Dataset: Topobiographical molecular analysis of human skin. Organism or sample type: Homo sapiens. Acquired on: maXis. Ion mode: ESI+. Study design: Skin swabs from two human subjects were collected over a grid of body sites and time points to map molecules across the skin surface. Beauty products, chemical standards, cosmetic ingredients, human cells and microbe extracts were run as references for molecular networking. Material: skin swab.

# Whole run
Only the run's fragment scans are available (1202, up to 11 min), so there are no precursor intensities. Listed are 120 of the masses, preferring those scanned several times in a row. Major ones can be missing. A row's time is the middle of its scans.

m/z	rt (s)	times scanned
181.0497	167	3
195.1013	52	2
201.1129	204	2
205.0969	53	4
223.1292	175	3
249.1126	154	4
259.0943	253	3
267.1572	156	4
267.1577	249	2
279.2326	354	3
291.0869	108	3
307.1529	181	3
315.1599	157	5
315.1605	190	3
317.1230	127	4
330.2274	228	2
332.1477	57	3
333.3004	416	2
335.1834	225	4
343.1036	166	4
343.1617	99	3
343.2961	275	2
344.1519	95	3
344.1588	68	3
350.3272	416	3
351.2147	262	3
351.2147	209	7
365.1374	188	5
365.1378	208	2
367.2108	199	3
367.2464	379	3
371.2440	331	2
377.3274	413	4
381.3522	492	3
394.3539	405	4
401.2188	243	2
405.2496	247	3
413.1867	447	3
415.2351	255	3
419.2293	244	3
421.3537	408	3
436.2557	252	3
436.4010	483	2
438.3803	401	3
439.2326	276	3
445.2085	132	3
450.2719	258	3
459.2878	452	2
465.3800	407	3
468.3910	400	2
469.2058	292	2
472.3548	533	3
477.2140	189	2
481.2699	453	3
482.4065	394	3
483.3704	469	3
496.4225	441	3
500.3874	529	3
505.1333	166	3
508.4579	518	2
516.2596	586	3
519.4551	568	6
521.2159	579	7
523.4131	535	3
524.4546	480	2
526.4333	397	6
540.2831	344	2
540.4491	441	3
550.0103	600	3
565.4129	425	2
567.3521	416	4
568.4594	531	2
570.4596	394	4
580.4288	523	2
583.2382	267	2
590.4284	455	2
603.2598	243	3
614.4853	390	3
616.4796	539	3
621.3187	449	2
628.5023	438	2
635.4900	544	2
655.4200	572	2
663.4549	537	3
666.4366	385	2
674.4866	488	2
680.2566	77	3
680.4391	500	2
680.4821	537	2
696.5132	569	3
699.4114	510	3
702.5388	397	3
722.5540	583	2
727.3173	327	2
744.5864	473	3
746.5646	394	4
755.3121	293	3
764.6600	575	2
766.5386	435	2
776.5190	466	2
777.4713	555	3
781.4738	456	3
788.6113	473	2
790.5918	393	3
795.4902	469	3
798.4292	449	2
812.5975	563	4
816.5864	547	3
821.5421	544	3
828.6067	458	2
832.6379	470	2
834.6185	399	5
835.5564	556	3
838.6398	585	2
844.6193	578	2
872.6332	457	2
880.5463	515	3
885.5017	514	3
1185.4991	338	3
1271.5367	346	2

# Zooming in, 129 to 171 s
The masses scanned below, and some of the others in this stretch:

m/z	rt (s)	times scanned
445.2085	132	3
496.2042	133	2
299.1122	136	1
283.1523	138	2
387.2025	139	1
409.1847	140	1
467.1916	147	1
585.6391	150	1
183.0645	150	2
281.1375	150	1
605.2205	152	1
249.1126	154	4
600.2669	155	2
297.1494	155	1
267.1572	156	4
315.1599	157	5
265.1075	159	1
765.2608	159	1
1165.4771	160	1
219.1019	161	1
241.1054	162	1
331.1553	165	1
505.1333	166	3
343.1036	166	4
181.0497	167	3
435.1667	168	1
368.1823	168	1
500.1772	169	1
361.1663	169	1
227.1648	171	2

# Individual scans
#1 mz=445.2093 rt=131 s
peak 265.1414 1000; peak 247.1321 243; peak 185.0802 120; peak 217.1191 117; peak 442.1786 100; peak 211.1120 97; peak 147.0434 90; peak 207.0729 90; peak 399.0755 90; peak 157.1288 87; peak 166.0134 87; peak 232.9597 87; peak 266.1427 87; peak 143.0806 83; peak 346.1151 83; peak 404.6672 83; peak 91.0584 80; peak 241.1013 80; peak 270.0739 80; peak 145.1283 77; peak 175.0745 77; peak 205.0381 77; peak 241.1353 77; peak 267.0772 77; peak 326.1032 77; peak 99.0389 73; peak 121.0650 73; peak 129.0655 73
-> [M+H]+ of C21H32O10; a weak lead is dihydrophaseic acid 4-O-glucoside, CC(C=CC1(O)C2(C)COC1(C)CC(OC1OC(CO)C(O)C(O)C1O)C2)=CC(=O)O or something close to it.
Annotated peaks:
  265.1414 C15H21O4+ loss of C6H12O6
  247.1321 C15H19O3+ loss of C6H14O7
  241.1013 C19H13+
  217.1191 C14H17O2+
  211.1120 C15H15O+
  185.0802 C9H13O4+
  175.0745 C11H11O2+
  147.0434 C9H7O2+
  121.0650 C8H9O+

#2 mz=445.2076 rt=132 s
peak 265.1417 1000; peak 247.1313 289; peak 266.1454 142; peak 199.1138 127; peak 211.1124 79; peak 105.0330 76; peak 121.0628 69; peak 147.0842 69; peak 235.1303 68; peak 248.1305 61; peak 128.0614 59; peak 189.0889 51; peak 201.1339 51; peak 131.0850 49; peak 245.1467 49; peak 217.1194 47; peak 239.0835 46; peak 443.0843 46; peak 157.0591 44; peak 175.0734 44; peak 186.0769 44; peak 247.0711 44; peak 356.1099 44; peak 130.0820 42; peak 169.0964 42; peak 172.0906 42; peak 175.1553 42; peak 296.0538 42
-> Ion C21H33O10+, likely [M+H]+ of C21H32O10; structure open.
Possible structures for C21H32O10 [M+H]+ (probability):
  dihydrophaseic acid 4-O-glucoside, CC(C=CC1(O)C2(C)COC1(C)CC(OC1OC(CO)C(O)C(O)C1O)C2)=CC(=O)O: 43%
  other: 57%
Annotated peaks:
  265.1417 C15H21O4+ loss of C6H12O6
  247.1313 C15H19O3+ loss of C6H14O7
  239.0835 C19H11+
  235.1303 C14H19O3+
  217.1194 C14H17O2+
  211.1124 C15H15O+
  189.0889 C12H13O2+
  175.0734 C11H11O2+
  131.0850 C10H11+
  121.0628 C8H9O+
  105.0330 C7H5O+

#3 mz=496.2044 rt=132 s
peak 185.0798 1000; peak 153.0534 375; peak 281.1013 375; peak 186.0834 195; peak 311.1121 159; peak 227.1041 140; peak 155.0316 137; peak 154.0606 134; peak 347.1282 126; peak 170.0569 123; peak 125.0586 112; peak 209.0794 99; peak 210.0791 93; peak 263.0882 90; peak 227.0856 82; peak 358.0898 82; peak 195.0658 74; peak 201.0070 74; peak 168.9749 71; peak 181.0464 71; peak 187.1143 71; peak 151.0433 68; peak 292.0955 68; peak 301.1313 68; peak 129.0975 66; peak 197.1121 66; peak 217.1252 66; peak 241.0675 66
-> [M+NH4]+ of C20H30O13; a weak lead is Kelampayoside A, COc1cc(OC2OC(COC3OCC(O)(CO)C3O)C(O)C(O)C2O)cc(OC)c1OC or something close to it.
Annotated peaks:
  347.1282 C15H23O9+ loss of C5H11NO4
  263.0882 C14H15O5+
  241.0675 C11H13O6+
  227.1041 C15H15O2+
  227.0856 C18H11+
  209.0794 C11H13O4+
  195.0658 C10H11O4+
  185.0798 C9H13O4+
  181.0464 C9H9O4+
  155.0316 C7H7O4+
  153.0534 C8H9O3+
  125.0586 C7H9O2+

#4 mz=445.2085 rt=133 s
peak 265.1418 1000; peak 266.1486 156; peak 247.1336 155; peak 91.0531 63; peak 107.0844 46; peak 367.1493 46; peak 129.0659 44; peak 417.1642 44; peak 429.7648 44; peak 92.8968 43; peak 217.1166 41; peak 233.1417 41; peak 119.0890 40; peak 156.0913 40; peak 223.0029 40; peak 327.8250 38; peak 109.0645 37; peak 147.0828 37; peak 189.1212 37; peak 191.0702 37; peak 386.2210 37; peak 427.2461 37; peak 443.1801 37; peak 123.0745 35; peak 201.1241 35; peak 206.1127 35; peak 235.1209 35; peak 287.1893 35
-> Ion C21H33O10+, likely [M+H]+ of C21H32O10; structure open.
Possible structures for C21H32O10 [M+H]+ (probability):
  dihydrophaseic acid 4-O-glucoside, CC(C=CC1(O)C2(C)COC1(C)CC(OC1OC(CO)C(O)C(O)C1O)C2)=CC(=O)O: 43%
  other: 57%
Annotated peaks:
  265.1418 C15H21O4+ loss of C6H12O6
  247.1336 C15H19O3+ loss of C6H14O7
  107.0844 C8H11+
  91.0531 C7H7+

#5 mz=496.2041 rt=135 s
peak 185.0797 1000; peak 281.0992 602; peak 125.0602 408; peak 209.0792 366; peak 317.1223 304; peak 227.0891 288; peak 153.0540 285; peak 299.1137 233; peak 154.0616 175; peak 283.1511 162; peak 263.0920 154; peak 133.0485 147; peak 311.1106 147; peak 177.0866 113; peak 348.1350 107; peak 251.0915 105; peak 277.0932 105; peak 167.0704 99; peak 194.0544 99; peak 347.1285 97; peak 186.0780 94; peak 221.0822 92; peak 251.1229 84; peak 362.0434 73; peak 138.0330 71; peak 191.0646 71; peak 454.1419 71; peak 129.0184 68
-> The ion is C20H34NO13+.
Annotated peaks:
  347.1285 C15H23O9+ loss of C5H11NO4
  317.1223 C14H21O8+ loss of C6H13NO5
  283.1511 C15H23O5+
  277.0932 C11H17O8+
  263.0920 C14H15O5+
  251.0915 C13H15O5+
  227.0891 C11H15O5+
  209.0792 C11H13O4+
  185.0797 C9H13O4+
  167.0704 C9H11O3+
  153.0540 C8H9O3+
  133.0485 C5H9O4+
  129.0184 C5H5O4+
  125.0602 C7H9O2+

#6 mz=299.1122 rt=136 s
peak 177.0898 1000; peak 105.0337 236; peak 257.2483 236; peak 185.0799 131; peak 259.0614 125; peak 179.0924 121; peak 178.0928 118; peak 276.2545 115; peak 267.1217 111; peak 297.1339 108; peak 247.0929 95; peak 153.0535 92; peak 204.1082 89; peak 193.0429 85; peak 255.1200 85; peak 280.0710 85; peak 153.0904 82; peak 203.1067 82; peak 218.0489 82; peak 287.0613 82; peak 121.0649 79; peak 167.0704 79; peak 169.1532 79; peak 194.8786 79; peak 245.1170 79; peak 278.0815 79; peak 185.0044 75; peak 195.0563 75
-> Tentative composition C14H19O7+. This ion alone may not settle the call.
Annotated peaks:
  255.1200 C13H19O5+ loss of CO2
  203.1067 C13H15O2+ loss of CH4O5
  185.0799 C9H13O4+ loss of C5H6O3
  177.0898 C11H13O2+ loss of C3H6O5
  167.0704 C9H11O3+ loss of C5H8O4
  153.0904 C9H13O2+ loss of C5H6O5
  153.0535 C8H9O3+ loss of C6H10O4
  121.0649 C8H9O+ loss of C6H10O6
  105.0337 C7H5O+ loss of C7H14O6

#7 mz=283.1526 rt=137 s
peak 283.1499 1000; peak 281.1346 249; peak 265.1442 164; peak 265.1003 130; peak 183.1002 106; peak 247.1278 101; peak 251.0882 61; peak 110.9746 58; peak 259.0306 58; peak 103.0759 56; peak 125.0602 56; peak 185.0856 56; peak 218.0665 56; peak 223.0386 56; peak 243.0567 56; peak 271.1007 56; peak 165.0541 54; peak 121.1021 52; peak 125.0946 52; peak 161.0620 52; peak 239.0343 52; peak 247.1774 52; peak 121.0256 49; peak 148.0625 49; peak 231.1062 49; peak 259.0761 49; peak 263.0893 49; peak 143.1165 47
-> Tentative composition C15H23O5+. A better scan would help confirm this.

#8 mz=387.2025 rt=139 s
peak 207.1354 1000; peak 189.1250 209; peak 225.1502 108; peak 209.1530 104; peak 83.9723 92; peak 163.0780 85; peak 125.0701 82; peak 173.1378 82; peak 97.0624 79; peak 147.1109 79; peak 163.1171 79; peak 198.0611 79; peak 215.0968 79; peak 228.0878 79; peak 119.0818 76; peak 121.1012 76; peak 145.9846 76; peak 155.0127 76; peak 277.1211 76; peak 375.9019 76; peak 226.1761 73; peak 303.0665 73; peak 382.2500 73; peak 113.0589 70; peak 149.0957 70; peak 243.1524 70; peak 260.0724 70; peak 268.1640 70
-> Tentative composition C19H31O8+.
Annotated peaks:
  209.1530 C13H21O2+ loss of C6H10O6
  207.1354 C13H19O2+ loss of C6H12O6
  189.1250 C13H17O+ loss of C6H14O7
  149.0957 C10H13O+
  121.1012 C9H13+
  113.0589 C6H9O2+
  97.0624 C6H9O+

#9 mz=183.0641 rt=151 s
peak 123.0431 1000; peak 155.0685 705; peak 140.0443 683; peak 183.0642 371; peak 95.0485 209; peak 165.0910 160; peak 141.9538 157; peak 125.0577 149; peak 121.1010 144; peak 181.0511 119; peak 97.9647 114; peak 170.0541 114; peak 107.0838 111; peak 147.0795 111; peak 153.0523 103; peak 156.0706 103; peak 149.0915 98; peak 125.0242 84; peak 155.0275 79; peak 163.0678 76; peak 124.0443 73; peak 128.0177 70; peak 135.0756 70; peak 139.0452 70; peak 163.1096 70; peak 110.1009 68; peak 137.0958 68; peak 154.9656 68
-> The ion is C9H11O4+.
Possible structures for C9H10O4 [M+H]+ (probability):
  Syringaldehyde, COc1cc(C=O)cc(OC)c1O: 24%
  other: 76%
Annotated peaks:
  183.0642 C9H11O4+ precursor
  155.0685 C8H11O3+ loss of CO
  153.0523 C8H9O3+ loss of CH2O
  125.0577 C7H9O2+ loss of C2H2O2
  125.0242 C6H5O3+ loss of C3H6O
  123.0431 C7H7O2+ loss of C2H4O2
  95.0485 C6H7O+ loss of C3H4O3

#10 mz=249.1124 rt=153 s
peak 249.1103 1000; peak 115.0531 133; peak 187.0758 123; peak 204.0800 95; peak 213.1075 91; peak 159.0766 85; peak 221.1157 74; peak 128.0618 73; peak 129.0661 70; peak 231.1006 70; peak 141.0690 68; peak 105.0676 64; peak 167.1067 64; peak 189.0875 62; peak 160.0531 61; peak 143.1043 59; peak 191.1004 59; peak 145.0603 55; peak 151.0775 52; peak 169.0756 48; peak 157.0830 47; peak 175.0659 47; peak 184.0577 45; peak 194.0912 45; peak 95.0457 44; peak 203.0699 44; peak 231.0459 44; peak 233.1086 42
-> Tentative composition C14H17O4+. Possibly formed in the source.

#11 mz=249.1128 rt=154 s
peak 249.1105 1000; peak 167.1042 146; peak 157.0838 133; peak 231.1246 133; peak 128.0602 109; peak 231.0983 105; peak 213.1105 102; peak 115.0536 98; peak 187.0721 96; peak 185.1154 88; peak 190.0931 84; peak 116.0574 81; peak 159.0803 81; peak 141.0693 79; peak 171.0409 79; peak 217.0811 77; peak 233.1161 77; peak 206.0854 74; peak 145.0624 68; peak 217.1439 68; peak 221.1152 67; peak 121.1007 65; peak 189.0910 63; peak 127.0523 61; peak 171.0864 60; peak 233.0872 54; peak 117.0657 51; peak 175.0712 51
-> Tentative composition C14H17O4+. A better scan would help confirm this.

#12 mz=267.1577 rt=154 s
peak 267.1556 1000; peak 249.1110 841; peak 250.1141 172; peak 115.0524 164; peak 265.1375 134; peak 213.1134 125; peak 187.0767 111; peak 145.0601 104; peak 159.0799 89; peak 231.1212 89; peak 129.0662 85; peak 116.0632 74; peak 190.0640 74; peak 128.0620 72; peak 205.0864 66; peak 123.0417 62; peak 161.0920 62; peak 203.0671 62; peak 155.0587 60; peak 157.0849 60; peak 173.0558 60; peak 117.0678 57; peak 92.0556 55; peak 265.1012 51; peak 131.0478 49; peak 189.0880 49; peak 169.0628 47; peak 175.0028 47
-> Tentative composition C15H23O4+. A better scan would help confirm this.

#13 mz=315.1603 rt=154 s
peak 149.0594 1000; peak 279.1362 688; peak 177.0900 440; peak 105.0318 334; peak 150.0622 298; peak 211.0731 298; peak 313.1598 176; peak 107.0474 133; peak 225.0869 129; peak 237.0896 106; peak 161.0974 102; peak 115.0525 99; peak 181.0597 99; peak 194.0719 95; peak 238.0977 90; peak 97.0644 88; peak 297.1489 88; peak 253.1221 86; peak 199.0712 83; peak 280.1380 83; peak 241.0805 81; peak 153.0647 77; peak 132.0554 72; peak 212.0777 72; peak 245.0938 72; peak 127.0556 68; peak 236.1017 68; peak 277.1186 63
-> Ion C19H23O4+, likely [M+H]+ of C19H22O4; structure open.
Annotated peaks:
  297.1489 C19H21O3+ loss of H2O
  279.1362 C19H19O2+ loss of 2 H2O
  253.1221 C17H17O2+ loss of C2H6O2
  245.0938 C18H13O+
  237.0896 C16H13O2+
  211.0731 C14H11O2+ loss of C5H12O2
  177.0900 C11H13O2+ loss of C8H10O2
  149.0594 C9H9O2+ loss of C10H14O2
  115.0525 C9H7+
  107.0474 C7H7O+
  105.0318 C7H5O+
  97.0644 C6H9O+

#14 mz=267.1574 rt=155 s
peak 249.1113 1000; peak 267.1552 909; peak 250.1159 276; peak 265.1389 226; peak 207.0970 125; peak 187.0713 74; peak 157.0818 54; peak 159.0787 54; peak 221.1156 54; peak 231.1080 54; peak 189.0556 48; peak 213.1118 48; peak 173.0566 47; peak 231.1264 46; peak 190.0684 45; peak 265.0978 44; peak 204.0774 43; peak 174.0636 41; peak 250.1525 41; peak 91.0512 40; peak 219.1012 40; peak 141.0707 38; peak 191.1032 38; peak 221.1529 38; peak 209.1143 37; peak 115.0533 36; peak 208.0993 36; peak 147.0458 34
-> Tentative composition C15H23O4+. A better scan would help confirm this. Some main peaks are unassigned, so the spectrum may be mixed.

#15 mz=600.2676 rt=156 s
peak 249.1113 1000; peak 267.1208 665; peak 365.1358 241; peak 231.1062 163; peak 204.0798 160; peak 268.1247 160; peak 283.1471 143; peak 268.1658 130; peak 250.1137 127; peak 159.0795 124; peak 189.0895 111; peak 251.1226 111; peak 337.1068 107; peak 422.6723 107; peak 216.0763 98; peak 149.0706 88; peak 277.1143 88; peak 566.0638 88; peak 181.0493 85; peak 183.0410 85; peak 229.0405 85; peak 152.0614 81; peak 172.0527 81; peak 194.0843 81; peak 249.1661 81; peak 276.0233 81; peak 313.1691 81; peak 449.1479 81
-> Likely Lyoniresinol 9'-glucoside, COc1cc(C2c3c(cc(OC)c(O)c3OC)CC(CO)C2COC2OC(CO)C(O)C(O)C2O)cc(OC)c1O or a close isomer (C28H38O13, [M+NH4]+).
Possible structures for C28H38O13 [M+NH4]+ (probability):
  Lyoniresinol 9'-glucoside, COc1cc(C2c3c(cc(OC)c(O)c3OC)CC(CO)C2COC2OC(CO)C(O)C(O)C2O)cc(OC)c1O: 24%
  COc1cc(C2c3c(cc(OC)c(OC)c3O)CC(COC3OC(CO)C(O)C(O)C3O)C2CO)cc(O)c1OC: 16%
  Lyoniresinol 9-glucoside, COc1cc(C2c3c(cc(OC)c(O)c3OC)CC(COC3OC(CO)C(O)C(O)C3O)C2CO)cc(OC)c1O: 12%
  COc1cc(C2c3c(cc(OC)c(OC)c3O)CC(CO)C2COC2OC(CO)C(O)C(O)C2O)cc(OC)c1O: 6%
  COc1cc(C2c3c(cc(OC)c(OC4OC(CO)C(O)C(O)C4O)c3OC)CC(CO)C2CO)cc(OC)c1O: 4%
  other: 38%
Annotated peaks:
  283.1471 C22H19+
  267.1208 C14H19O5+
  249.1661 C12H25O5+
  249.1113 C14H17O4+
  204.0798 C15H10N+
  189.0895 C12H13O2+
  183.0410 C12H7O2+
  181.0493 C9H9O4+
  159.0795 C11H11O+

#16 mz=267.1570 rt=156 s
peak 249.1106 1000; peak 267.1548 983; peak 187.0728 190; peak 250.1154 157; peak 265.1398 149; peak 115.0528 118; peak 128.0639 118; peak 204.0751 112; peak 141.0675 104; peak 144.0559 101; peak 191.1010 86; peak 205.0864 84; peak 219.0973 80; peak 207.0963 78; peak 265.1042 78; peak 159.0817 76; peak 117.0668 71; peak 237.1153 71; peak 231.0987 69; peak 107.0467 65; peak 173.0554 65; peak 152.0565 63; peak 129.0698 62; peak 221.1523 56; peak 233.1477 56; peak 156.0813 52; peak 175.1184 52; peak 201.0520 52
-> Tentative composition C15H23O4+. A better scan would help confirm this. Some main peaks are unassigned, so the spectrum may be mixed.

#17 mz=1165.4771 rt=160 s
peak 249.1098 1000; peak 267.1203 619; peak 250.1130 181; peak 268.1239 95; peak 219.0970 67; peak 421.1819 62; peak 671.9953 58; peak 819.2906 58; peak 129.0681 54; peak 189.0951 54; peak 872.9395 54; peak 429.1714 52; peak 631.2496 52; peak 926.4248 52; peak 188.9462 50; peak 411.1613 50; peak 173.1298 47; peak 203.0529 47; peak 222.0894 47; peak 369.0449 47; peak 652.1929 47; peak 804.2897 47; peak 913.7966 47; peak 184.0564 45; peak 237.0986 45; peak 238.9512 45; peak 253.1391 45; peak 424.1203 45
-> [2M+H]+ of C28H38O13: Lyoniresinol 9'-glucoside, COc1cc(C2c3c(cc(OC)c(O)c3OC)CC(CO)C2COC2OC(CO)C(O)C(O)C2O)cc(OC)c1O, or an isomer much like it. This ion alone may not settle the call.
Annotated peaks:
  267.1203 C14H19O5+
  253.1391 C14H21O4+
  249.1098 C14H17O4+
  203.0529 C8H11O6+
  173.1298 C13H17+
  129.0681 C10H9+

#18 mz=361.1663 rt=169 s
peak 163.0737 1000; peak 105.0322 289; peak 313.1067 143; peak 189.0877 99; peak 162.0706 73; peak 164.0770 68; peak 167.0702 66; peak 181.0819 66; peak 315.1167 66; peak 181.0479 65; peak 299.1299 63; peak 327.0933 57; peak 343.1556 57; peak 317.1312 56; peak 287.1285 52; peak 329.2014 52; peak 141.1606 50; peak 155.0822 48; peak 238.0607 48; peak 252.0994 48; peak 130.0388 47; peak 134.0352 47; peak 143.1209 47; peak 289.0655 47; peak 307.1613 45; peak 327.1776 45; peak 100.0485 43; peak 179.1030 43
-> Tentative composition C20H25O6+.
Annotated peaks:
  343.1556 C20H23O5+ loss of H2O
  313.1067 C18H17O5+
  287.1285 C17H19O4+ loss of C3H6O2
  189.0877 C12H13O2+ loss of C8H12O4
  181.0479 C9H9O4+ loss of C11H16O2
  167.0702 C9H11O3+ loss of C11H14O3
  163.0737 C10H11O2+ loss of C10H14O4
  105.0322 C7H5O+

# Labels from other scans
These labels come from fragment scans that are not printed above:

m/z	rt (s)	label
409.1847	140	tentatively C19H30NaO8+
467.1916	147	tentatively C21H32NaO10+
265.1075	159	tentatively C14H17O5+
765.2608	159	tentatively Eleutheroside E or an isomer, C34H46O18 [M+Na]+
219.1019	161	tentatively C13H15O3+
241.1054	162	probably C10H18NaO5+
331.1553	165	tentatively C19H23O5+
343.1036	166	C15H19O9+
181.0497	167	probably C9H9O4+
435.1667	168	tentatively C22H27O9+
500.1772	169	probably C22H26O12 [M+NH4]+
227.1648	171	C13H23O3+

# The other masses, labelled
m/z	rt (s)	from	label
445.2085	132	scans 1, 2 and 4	tentatively dihydrophaseic acid 4-O-glucoside or an isomer, C21H32O10 [M+H]+
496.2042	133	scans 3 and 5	tentatively Kelampayoside A or an isomer, C20H30O13 [M+NH4]+
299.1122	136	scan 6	tentatively C14H19O7+
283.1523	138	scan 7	tentatively C15H23O5+
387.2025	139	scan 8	tentatively C19H31O8+
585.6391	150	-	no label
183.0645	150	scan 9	C9H11O4+
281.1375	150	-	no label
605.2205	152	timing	probably [M+Na]+ of the molecule that gives 600.2669 (likely Lyoniresinol 9'-glucoside or an isomer)
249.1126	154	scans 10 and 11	tentatively C14H17O4+
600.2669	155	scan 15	likely Lyoniresinol 9'-glucoside or an isomer, C28H38O13 [M+NH4]+
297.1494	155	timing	probably [M+H-H2O]+ of the molecule that gives 315.1599 (C19H22O4)
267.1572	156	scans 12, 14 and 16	tentatively C15H23O4+
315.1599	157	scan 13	probably C19H22O4 [M+H]+
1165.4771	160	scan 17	likely Lyoniresinol 9'-glucoside or an isomer, C28H38O13 [2M+H]+
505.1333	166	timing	probably [M+Na]+ of the molecule that gives 500.1772 (C22H26O12)
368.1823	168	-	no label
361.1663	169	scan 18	tentatively C20H25O6+

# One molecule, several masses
- At 155 s, 2 masses probably come from one molecule, likely Lyoniresinol 9'-glucoside or an isomer (C28H38O13): 600.2669 [M+NH4]+ and 605.2205 [M+Na]+.
- At 157 s, 2 masses probably come from one molecule, C19H22O4: 315.1599 [M+H]+ and 297.1494 [M+H-H2O]+.
- At 169 s, 2 masses probably come from one molecule, C22H26O12: 500.1772 [M+NH4]+ and 505.1333 [M+Na]+.